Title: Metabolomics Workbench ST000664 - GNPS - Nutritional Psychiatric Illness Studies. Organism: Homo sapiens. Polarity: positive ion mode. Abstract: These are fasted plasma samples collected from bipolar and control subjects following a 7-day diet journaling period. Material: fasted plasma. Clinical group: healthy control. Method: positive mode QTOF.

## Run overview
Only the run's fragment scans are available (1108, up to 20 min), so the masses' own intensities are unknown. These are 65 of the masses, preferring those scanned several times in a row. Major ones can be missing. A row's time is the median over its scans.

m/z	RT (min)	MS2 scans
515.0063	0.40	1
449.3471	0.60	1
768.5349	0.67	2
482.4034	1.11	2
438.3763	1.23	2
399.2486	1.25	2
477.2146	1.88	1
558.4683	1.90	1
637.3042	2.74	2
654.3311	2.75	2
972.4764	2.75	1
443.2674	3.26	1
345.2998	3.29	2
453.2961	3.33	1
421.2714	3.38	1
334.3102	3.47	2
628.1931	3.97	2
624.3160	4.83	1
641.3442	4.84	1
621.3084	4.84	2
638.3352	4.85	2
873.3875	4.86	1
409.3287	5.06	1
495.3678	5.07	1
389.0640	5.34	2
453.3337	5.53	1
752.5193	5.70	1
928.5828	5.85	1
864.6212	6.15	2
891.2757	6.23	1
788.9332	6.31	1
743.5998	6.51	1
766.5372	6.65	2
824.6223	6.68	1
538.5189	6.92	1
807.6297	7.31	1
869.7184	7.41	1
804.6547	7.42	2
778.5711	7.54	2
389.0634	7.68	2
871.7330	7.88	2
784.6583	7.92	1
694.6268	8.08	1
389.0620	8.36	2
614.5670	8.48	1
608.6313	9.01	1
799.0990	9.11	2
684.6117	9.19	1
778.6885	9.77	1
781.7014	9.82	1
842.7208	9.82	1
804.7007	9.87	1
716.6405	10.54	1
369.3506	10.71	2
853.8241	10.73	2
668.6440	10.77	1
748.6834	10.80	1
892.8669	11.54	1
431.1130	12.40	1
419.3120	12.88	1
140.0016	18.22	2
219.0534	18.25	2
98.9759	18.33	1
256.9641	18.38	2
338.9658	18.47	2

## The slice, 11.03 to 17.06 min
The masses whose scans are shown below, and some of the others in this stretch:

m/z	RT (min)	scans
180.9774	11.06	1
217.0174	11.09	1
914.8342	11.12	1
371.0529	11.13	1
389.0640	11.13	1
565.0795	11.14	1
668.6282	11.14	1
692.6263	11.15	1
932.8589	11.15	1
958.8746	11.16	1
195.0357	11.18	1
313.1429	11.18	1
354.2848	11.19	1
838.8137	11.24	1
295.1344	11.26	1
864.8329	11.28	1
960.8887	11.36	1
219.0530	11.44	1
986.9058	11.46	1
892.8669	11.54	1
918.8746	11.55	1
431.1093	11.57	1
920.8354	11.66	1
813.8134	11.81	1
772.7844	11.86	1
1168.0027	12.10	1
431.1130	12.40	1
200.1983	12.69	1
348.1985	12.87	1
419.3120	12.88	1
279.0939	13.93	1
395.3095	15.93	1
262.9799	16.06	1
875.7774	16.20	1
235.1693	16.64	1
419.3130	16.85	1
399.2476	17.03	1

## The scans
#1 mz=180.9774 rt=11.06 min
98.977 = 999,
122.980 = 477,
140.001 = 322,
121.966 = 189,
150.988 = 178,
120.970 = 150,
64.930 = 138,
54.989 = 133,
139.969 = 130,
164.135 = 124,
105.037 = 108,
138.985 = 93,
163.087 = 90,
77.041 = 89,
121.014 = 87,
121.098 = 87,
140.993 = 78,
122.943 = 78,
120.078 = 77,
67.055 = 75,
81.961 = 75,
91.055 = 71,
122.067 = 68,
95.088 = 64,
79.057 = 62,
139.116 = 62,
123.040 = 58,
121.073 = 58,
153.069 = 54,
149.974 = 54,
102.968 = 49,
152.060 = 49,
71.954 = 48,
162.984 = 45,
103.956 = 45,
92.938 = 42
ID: Reads as inorganic or metal-containing ion.

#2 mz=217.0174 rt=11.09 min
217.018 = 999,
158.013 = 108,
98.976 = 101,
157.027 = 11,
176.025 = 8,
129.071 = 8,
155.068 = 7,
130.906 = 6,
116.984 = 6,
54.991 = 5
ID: Reads as iron adduct ion (FeC10H11NO+).

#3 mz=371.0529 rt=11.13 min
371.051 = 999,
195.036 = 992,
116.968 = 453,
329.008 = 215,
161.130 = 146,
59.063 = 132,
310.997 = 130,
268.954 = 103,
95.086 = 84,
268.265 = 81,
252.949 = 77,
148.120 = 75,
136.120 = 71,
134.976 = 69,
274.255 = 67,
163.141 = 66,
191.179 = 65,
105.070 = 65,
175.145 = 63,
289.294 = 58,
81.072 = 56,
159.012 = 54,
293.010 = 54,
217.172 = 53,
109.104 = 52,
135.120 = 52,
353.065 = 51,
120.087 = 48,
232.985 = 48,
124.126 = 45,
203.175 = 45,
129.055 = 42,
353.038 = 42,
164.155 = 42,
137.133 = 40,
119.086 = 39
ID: Mass differences fit C3H6 to 329.008. Small ions: 105.070 C8H9+, 95.086 C7H11+.

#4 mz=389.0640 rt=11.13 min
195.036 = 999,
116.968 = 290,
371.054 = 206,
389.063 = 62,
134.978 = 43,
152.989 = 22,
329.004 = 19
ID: Possibly a dimer of the ion at 195.036. Mass differences fit H2O to 371.054.

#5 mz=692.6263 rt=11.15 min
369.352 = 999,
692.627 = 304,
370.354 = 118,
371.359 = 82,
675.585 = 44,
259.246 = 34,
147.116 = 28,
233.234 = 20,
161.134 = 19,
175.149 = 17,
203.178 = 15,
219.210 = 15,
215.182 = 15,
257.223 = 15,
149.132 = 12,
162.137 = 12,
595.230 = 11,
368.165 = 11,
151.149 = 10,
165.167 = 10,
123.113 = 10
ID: A weak lead: CE 20:3, C47H78O2, [M+NH4]+.
Peaks:
- 369.352 C27H45+
- 692.627 C47H82NO2+ (precursor)

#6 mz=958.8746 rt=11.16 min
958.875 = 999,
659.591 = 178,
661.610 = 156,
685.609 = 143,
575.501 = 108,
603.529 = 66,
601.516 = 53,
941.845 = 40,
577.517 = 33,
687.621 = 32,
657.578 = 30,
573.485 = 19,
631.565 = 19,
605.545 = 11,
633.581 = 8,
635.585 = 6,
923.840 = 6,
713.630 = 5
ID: Ion formula C61H116NO6+; adduct and structure open. Likely class: Glycerolipids.
Peaks:
- 573.485 C37H65O4+
- 575.501 C37H67O4+
- 577.517 C37H69O4+
- 601.516 C39H69O4+
- 631.565 C41H75O4+
- 633.581 C41H77O4+
- 657.578 C43H77O4+
- 661.610 C43H81O4+
- 685.609 C45H81O4+
- 687.621 C44H81NO4+•
- 958.875 C61H116NO6+ (precursor)

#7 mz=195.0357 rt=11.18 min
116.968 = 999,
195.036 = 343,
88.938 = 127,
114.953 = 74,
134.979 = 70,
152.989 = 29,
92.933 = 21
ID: Reads as inorganic or metal-containing ion.

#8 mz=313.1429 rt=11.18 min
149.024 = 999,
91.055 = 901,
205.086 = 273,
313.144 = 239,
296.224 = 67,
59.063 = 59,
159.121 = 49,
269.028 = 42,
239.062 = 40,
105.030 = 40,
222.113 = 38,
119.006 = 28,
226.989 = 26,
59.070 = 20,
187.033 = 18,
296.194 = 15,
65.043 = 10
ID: Likely Benzyl butyl phthalate, CCCCOC(=O)c1ccccc1C(=O)OCc1ccccc1 or a close isomer (C19H20O4, [M+H]+). Likely class: Benzene and substituted derivatives.
Peaks:
- 91.055 C7H7+
- 149.024 C8H5O3+
- 205.086 C12H13O3+
- 313.144 C19H21O4+ (precursor)
Structure candidates for C19H20O4 [M+H]+, most likely first:
- Benzyl butyl phthalate, CCCCOC(=O)c1ccccc1C(=O)OCc1ccccc1 (0.44)
- something else (0.56)

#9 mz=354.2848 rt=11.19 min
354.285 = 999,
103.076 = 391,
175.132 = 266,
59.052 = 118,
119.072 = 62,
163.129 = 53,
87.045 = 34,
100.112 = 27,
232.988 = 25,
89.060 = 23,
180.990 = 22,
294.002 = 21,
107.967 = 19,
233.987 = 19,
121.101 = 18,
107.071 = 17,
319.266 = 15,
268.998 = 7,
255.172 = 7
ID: Likely formula C17H36O6 ([M+NH4]+, ion C17H40NO6+). Likely class: Organooxygen compounds.
Peaks:
- 87.045 C4H7O2+
- 89.060 C4H9O2+
- 103.076 C5H11O2+
- 107.071 C4H11O3+
- 121.101 C9H13+
- 175.132 C9H19O3+
- 354.285 C17H40NO6+ (precursor)
Structure candidates for C17H36O6 [M+NH4]+, most likely first:
- CCCCOCCOCCOCOCCOCCOCCCC (0.39)
- something else (0.61)

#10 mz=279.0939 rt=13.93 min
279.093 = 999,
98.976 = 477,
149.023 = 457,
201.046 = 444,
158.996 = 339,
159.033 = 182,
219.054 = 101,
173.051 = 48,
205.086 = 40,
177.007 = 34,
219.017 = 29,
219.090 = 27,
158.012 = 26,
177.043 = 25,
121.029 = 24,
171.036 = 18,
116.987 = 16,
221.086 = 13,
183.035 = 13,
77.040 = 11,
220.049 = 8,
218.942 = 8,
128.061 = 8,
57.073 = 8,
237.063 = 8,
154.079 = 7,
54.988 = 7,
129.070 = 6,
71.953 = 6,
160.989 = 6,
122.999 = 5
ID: Ion formula C18H16OP+; adduct and structure open. Much of the strong signal is not assigned to this ion.

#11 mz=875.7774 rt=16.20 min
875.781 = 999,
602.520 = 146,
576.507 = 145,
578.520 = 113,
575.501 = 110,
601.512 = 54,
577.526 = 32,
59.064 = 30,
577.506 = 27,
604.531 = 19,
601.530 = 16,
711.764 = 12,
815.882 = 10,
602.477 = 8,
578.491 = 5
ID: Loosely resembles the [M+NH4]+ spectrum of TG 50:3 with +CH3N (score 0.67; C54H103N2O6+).

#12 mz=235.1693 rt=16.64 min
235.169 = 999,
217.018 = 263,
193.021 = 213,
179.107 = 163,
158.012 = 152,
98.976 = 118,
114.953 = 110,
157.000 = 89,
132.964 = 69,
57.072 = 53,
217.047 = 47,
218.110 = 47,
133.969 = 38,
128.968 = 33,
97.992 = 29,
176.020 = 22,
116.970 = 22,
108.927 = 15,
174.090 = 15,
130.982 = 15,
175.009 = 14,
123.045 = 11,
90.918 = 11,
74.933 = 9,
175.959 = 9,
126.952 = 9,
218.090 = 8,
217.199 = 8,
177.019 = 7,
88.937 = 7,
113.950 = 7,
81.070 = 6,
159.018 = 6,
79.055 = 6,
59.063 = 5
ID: Likely formula C15H22O2 ([M+H]+, ion C15H23O2+).

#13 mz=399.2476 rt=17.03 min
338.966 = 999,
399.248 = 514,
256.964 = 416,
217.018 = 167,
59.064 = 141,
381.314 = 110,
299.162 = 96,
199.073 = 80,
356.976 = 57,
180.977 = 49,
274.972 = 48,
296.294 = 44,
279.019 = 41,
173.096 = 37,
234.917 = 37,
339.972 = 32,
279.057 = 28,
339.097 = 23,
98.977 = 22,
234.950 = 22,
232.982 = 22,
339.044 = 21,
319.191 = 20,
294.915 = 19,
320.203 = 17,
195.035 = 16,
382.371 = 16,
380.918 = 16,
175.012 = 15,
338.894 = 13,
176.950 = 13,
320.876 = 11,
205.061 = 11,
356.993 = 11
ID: Ion formula probably C18H40O7P+. Much of the strong signal is not assigned to this ion.

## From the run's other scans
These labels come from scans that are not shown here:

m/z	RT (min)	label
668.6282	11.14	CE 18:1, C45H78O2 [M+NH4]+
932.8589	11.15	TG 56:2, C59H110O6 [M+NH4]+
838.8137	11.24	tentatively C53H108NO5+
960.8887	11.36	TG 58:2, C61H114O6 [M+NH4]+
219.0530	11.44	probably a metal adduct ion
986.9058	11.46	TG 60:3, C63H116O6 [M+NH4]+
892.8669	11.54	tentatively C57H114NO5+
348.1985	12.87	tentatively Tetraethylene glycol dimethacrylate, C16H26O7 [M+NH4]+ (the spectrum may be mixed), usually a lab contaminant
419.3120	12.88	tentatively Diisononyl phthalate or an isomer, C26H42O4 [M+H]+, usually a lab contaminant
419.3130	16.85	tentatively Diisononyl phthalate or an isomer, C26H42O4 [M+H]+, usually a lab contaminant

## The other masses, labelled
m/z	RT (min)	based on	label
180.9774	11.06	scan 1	probably an inorganic or metal-containing ion
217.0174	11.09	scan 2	probably an iron adduct ion
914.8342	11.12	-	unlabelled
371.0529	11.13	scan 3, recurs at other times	unlabelled (perhaps background, or a peak's tail)
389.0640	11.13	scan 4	unlabelled
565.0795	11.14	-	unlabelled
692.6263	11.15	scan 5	tentatively CE 20:3, C47H78O2 [M+NH4]+
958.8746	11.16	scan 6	C61H116NO6+
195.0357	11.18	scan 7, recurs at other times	probably an inorganic or metal-containing ion (perhaps background, or a peak's tail)
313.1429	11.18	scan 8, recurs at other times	likely Benzyl butyl phthalate or an isomer, C19H20O4 [M+H]+, usually a lab contaminant (perhaps background, or a peak's tail)
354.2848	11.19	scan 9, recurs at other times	probably C17H36O6 [M+NH4]+ (perhaps background, or a peak's tail)
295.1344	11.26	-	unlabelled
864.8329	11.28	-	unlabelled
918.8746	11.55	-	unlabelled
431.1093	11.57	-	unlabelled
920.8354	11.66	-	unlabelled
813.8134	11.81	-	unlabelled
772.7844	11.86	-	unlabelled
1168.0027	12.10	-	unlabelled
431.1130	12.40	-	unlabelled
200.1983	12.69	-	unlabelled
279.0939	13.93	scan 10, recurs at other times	probably C18H16OP+ (the spectrum may be mixed) (perhaps background, or a peak's tail)
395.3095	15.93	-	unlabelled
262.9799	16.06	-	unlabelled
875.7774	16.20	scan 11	unlabelled
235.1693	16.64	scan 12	probably C15H22O2 [M+H]+
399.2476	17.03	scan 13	tentatively C18H40O7P+ (the spectrum may be mixed)